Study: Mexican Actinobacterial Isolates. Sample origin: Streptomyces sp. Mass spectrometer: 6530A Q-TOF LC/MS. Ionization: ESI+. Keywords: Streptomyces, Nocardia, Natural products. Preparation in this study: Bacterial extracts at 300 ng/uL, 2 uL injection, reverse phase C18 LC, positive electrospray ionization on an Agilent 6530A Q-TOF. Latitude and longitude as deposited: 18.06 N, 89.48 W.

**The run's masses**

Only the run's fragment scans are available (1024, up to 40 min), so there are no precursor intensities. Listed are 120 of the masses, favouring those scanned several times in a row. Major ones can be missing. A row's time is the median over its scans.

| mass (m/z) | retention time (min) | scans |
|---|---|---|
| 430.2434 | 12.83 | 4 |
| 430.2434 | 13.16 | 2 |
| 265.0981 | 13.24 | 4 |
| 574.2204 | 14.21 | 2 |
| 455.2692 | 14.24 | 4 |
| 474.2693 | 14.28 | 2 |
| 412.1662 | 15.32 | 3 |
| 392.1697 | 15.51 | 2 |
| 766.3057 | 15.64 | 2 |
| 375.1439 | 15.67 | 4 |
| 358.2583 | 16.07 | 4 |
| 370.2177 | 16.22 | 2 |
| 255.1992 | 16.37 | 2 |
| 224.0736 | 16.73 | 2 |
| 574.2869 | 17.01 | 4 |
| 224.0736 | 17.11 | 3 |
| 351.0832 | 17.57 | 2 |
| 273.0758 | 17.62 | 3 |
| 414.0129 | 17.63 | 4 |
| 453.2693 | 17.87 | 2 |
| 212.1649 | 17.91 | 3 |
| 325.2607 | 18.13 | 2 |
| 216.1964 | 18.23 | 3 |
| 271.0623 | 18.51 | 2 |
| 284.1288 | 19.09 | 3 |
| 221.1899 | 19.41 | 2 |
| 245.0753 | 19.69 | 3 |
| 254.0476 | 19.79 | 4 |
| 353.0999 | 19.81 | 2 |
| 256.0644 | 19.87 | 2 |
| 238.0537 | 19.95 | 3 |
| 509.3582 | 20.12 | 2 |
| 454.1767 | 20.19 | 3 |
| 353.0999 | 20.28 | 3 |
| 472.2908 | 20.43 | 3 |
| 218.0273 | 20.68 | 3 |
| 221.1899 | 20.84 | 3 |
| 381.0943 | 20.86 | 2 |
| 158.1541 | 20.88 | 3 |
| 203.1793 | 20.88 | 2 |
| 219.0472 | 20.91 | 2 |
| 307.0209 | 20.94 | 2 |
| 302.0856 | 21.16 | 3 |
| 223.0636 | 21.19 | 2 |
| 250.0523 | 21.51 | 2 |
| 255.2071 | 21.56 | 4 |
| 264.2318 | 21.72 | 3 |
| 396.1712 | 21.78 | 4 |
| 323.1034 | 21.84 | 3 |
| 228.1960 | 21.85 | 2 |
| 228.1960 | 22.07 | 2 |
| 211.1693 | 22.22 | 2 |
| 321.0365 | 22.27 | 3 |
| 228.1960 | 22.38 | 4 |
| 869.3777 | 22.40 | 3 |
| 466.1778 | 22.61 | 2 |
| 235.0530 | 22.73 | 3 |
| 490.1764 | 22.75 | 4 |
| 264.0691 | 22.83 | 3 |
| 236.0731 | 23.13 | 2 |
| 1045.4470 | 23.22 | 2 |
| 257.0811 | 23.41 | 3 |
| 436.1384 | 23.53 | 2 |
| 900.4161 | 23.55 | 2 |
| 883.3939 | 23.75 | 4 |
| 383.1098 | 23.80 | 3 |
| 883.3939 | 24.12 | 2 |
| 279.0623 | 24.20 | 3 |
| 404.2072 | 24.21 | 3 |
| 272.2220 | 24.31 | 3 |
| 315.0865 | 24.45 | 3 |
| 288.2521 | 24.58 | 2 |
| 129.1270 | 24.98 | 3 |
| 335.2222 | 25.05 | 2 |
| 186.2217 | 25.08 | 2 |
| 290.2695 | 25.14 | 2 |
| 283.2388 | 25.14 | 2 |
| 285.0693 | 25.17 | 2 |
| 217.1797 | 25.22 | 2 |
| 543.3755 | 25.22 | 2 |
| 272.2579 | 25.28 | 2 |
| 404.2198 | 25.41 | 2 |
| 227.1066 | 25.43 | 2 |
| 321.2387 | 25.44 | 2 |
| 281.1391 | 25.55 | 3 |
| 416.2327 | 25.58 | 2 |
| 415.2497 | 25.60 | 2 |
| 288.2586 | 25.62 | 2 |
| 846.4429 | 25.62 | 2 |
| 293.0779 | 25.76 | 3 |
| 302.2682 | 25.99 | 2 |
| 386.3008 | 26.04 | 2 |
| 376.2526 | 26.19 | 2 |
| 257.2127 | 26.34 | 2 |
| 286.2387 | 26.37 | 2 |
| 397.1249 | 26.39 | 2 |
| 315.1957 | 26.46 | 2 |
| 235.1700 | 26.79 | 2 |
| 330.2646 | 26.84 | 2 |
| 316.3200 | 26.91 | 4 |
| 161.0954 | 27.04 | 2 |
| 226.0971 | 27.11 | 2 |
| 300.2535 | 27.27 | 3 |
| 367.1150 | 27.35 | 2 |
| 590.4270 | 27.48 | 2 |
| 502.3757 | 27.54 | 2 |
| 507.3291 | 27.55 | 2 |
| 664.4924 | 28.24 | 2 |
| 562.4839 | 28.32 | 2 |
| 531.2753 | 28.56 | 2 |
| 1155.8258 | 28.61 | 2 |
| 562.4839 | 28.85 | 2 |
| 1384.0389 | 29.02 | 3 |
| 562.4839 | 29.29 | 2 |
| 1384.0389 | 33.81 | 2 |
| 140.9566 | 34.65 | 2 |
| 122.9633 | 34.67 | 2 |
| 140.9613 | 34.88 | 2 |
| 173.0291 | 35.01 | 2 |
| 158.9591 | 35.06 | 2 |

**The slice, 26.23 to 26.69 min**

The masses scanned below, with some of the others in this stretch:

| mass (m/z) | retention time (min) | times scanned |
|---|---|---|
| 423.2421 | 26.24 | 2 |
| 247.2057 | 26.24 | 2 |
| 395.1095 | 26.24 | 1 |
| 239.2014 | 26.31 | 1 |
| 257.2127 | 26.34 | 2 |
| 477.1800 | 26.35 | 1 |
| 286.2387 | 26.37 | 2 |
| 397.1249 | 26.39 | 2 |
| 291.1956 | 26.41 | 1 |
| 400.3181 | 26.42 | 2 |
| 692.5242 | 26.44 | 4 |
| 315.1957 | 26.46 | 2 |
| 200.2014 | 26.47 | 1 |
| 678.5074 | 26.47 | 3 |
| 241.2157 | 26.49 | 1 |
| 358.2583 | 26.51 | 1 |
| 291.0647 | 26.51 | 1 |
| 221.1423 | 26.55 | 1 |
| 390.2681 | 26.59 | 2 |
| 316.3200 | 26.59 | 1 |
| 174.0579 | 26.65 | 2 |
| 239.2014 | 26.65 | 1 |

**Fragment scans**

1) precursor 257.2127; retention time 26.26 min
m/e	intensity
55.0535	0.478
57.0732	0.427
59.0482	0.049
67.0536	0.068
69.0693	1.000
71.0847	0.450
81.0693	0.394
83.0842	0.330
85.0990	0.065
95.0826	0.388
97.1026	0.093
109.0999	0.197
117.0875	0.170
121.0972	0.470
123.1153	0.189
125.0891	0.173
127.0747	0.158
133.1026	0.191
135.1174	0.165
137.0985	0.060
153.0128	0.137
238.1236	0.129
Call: The ion is C15H29O3+.
Peaks:
  135.1174 C10H15+
  133.1026 C10H13+
  127.0747 C7H11O2+
  123.1153 C9H15+
  109.0999 C8H13+
  97.1026 C7H13+
  83.0842 C6H11+
  81.0693 C6H9+
  71.0847 C5H11+
  69.0693 C5H9+
  67.0536 C5H7+
  59.0482 C3H7O+
  55.0535 C4H7+

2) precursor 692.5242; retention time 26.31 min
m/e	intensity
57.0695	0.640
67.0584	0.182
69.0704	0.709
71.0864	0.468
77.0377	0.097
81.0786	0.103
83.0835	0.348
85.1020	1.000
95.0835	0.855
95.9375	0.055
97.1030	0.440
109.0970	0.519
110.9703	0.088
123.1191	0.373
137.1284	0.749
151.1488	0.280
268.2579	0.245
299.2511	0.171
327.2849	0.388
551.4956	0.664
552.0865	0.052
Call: Level 3: PE 32:0 | C37H74NO8P | [M+H]+. Only the total of carbons and double bonds is known.
Peaks:
  327.2849 C20H39O3+
  151.1488 C11H19+
  95.0835 C7H11+
  85.1020 C6H13+
  83.0835 C6H11+
  77.0377 C6H5+
  71.0864 C5H11+
  69.0704 C5H9+
  57.0695 C4H9+

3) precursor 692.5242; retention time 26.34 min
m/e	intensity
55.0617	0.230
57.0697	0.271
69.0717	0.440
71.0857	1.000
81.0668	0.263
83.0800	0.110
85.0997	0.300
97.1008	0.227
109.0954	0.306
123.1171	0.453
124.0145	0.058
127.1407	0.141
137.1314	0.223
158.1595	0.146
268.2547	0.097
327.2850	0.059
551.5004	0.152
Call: The ion is C37H75NO8P+. Class: Glycerophospholipids.
Peaks:
  551.5004 C35H67O4+
  327.2850 C20H39O3+
  137.1314 C10H17+
  124.0145 C2H7NO3P+
  123.1171 C9H15+
  97.1008 C7H13+
  85.0997 C6H13+
  71.0857 C5H11+
  57.0697 C4H9+

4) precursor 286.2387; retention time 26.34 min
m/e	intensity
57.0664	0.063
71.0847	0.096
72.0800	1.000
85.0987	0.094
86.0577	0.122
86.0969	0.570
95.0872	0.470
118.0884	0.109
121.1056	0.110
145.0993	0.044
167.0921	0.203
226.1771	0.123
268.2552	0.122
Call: Likely formula C16H31NO3 ([M+H]+, ion C16H32NO3+). Class: Carboxylic acids and derivatives.
Candidates for C16H31NO3 [M+H]+, with the chance of each:
  7% Leu-C10:0, CCCCCCCCCC(=O)NC(CC(C)C)C(=O)O
  93% other
Peaks:
  145.0993 C11H13+
  95.0872 C7H11+
  86.0969 C5H12N+
  72.0800 C4H10N+
  71.0847 C5H11+

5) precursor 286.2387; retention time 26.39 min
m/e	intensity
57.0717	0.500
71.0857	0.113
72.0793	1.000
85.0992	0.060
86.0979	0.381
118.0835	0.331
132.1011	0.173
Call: The ion is C16H32NO3+. Class: Carboxylic acids and derivatives.
Peaks:
  132.1011 C6H14NO2+
  86.0979 C5H12N+
  85.0992 C6H13+
  72.0793 C4H10N+
  71.0857 C5H11+
  57.0717 C4H9+

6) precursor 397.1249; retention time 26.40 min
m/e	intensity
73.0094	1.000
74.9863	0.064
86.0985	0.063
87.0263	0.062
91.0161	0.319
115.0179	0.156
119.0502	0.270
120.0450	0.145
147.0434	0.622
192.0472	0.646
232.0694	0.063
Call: Formula candidates: C18H25N2O4S2+ 0.10. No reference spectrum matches.

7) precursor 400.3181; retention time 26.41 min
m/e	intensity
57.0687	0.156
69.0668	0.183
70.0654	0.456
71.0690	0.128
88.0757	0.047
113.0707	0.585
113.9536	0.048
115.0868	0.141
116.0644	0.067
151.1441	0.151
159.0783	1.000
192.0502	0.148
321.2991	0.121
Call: Likely formula C21H41N3O4 ([M+H]+, ion C21H42N3O4+). Class: Carboxylic acids and derivatives.
Peaks:
  115.0868 C5H11N2O+
  113.0707 C5H9N2O+
  88.0757 C4H10NO+
  70.0654 C4H8N+
  57.0687 C4H9+

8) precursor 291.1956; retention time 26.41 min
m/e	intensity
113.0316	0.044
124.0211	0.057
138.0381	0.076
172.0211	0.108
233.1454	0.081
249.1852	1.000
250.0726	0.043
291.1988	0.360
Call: [M+H]+ of C18H26O3; best candidate, uncertain: Octinoxate, CCCCC(CC)COC(=O)C=Cc1ccc(OC)cc1. This scan alone may not settle the call.
Candidates for C18H26O3 [M+H]+, with the chance of each:
  54% Octinoxate, CCCCC(CC)COC(=O)C=Cc1ccc(OC)cc1
  3% COc1cc(C)c(OC(C)=O)c2c1C(C)CCC2C(C)C
  43% other
Peaks:
  249.1852 C16H25O2+ (loss of C2H2O)

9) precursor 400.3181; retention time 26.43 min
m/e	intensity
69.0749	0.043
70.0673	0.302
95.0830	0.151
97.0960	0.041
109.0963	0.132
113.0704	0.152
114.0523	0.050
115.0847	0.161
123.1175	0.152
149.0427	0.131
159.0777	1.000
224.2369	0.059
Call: Likely formula C21H41N3O4 ([M+H]+, ion C21H42N3O4+). Class: Carboxylic acids and derivatives.
Peaks:
  224.2369 C15H30N+
  159.0777 C6H11N2O3+
  123.1175 C9H15+
  115.0847 C5H11N2O+
  113.0704 C5H9N2O+

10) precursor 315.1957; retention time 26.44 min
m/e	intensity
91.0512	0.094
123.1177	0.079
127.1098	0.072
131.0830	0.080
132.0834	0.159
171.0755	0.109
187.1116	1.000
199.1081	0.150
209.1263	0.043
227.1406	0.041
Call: Likely formula C20H26O3 ([M+H]+, ion C20H27O3+). This scan alone may not settle the call.
Candidates for C20H26O3 [M+H]+, with the chance of each:
  35% CC(C)c1ccc2c(c1)C(=O)CC1C(C)(C(=O)O)CCCC21C
  3% 12-Oxograndiflorenic acid, C=C1CC23CCC4C(C)(C(=O)O)CCCC4(C)C2=CC(=O)C1C3
  62% other
Peaks:
  227.1406 C16H19O+ (loss of C4H8O2)
  187.1116 C13H15O+
  127.1098 C8H15O+
  123.1177 C9H15+

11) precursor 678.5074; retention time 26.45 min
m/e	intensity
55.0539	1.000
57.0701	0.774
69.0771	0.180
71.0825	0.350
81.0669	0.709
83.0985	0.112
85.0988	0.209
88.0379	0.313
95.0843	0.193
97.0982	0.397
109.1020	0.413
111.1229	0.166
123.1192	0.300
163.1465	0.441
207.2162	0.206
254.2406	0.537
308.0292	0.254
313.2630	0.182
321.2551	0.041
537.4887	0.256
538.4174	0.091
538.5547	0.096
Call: Likely formula C36H72NO8P ([M+H]+, ion C36H73NO8P+). Class: Glycerophospholipids.
Peaks:
  538.5547 C35H72NO2+
  538.4174 C28H61NO6P+
  537.4887 C34H65O4+
  163.1465 C12H19+
  109.1020 C8H13+
  95.0843 C7H11+
  88.0379 C3H6NO2+
  57.0701 C4H9+
  55.0539 C4H7+

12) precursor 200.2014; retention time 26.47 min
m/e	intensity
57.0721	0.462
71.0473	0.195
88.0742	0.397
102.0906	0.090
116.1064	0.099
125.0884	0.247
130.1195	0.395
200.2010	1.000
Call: Likely formula C12H25NO ([M+H]+, ion C12H26NO+).

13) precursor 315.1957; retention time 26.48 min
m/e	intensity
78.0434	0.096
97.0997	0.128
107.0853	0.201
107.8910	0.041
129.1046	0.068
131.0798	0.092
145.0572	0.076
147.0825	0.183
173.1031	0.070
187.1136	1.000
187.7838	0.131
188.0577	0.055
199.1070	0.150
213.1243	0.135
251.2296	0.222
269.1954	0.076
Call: Likely formula C20H26O3 ([M+H]+, ion C20H27O3+).
Candidates for C20H26O3 [M+H]+, with the chance of each:
  39% CC(C)c1ccc2c(c1)C(=O)CC1C(C)(C(=O)O)CCCC21C
  4% 12-Oxograndiflorenic acid, C=C1CC23CCC4C(C)(C(=O)O)CCCC4(C)C2=CC(=O)C1C3
  57% other
Peaks:
  187.1136 C13H15O+
  107.0853 C8H11+
  97.0997 C7H13+

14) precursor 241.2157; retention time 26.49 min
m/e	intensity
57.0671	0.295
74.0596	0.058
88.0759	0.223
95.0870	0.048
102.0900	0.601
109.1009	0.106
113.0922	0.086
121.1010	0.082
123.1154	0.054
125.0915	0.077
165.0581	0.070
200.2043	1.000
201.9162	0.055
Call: The ion is C15H29O2+. This scan alone may not settle the call. Some main peaks are unassigned, so the spectrum may be mixed.

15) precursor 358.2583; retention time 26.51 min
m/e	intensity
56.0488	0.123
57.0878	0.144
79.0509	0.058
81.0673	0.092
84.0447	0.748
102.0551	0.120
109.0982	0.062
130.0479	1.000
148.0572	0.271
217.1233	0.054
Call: [M+H]+ of C19H35NO5; probably 2-(tetradecanoylamino)pentanedioic acid, CCCCCCCCCCCCCC(=O)NC(CCC(=O)O)C(=O)O or a near isomer. Class: Carboxylic acids and derivatives.
Peaks:
  130.0479 C5H8NO3+
  102.0551 C4H8NO2+
  84.0447 C4H6NO+
  56.0488 C3H6N+

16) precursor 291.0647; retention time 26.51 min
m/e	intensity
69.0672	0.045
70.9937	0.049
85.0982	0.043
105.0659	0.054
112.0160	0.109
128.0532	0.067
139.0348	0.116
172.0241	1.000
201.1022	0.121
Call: Formula candidates: C10H15N2O6S+ 0.16. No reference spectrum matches.

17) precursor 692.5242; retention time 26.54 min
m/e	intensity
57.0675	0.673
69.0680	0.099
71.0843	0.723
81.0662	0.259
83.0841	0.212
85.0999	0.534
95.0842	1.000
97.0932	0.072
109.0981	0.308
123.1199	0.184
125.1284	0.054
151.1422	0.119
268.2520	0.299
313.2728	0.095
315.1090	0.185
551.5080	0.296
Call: The ion is C37H75NO8P+. Class: Glycerophospholipids.
Peaks:
  551.5080 C35H67O4+
  313.2728 C19H37O3+
  95.0842 C7H11+
  85.0999 C6H13+
  83.0841 C6H11+
  71.0843 C5H11+
  69.0680 C5H9+

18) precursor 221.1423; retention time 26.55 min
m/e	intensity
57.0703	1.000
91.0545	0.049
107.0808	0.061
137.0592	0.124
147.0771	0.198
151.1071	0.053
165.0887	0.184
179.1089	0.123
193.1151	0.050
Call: Small ions: 57.0703 C4H9+. Formula candidates: C11H17N4O+ 0.11. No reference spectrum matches.

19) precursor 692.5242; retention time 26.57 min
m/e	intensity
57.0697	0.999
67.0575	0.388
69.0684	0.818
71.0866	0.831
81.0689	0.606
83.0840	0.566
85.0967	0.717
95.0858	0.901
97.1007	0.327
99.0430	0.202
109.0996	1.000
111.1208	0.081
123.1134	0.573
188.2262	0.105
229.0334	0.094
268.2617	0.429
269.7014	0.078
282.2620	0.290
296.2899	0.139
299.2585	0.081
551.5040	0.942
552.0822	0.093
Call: phosphatidylethanolamine; PE 32:0; C37H74NO8P; [M+H]+.
Peaks:
  551.5040 C35H67O4+
  299.2585 C18H35O3+
  268.2617 C17H34NO+
  109.0996 C8H13+
  99.0430 C5H7O2+
  97.1007 C7H13+
  95.0858 C7H11+
  83.0840 C6H11+
  81.0689 C6H9+
  71.0866 C5H11+
  69.0684 C5H9+
  57.0697 C4H9+

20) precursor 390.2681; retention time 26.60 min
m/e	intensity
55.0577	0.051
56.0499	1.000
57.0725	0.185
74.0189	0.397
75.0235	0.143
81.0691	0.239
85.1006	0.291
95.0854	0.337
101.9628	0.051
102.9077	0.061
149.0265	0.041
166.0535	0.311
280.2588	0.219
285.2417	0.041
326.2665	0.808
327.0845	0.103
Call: Ion formula probably C20H40NO4S+. Class: Carboxylic acids and derivatives.
Peaks:
  326.2665 C19H36NO3+ (loss of CH4OS)
  285.2417 C17H33O3+
  166.0535 C5H12NO3S+
  149.0265 C5H9O3S+
  101.9628 C2NO2S+
  95.0854 C7H11+
  85.1006 C6H13+
  81.0691 C6H9+
  56.0499 C3H6N+

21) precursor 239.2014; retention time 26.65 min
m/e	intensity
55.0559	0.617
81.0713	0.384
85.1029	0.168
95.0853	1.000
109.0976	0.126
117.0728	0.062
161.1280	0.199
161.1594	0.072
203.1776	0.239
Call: The ion is C15H27O2+.
Candidates for C15H26O2 [M+H]+, with the chance of each:
  20% Daucol, CC(C)C1CCC2(C)CC(O)C3(C)CCC12O3
  5% 14-methyl-1-oxacyclopentadec-11-en-2-one, CC1CC=CCCCCCCCCC(=O)OC1
  4% 1,5,9,9-tetramethyl-10-oxatricyclo[6.2.2.02,6]dodecan-3-ol, CC1CC(O)C2C1CC1CCC2(C)OC1(C)C
  71% other
Peaks:
  203.1776 C15H23+ (loss of 2 H2O)
  95.0853 C7H11+
  85.1029 C6H13+
  81.0713 C6H9+
  55.0559 C4H7+

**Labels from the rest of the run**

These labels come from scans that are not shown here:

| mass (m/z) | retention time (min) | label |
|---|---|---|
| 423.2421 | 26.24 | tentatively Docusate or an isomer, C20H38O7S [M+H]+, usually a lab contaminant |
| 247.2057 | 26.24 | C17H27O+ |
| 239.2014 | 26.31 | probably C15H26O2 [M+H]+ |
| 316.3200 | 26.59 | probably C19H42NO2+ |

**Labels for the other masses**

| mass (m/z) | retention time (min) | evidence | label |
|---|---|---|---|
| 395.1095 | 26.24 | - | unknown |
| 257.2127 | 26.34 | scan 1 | C15H29O3+ |
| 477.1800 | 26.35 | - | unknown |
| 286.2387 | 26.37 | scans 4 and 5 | probably C16H31NO3 [M+H]+ |
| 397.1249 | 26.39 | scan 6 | unknown |
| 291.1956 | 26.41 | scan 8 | tentatively Octinoxate, C18H26O3 [M+H]+, usually a lab contaminant |
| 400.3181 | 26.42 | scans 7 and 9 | probably C21H41N3O4 [M+H]+ |
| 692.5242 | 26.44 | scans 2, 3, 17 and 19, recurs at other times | PE 32:0, C37H74NO8P [M+H]+ (perhaps background, or a peak's tail) |
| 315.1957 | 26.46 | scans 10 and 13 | probably C20H26O3 [M+H]+ |
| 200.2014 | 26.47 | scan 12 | probably C12H25NO [M+H]+ |
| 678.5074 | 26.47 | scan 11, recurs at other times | probably C36H72NO8P [M+H]+ (perhaps background, or a peak's tail) |
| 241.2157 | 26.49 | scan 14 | probably C15H29O2+ (the spectrum may be mixed) |
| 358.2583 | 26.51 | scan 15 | likely 2-(tetradecanoylamino)pentanedioic acid or an isomer, C19H35NO5 [M+H]+ |
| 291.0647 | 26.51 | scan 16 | unknown |
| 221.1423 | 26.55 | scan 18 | unknown |
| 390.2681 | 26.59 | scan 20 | tentatively C20H40NO4S+ |
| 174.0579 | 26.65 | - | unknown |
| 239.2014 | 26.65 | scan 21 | C15H27O2+ |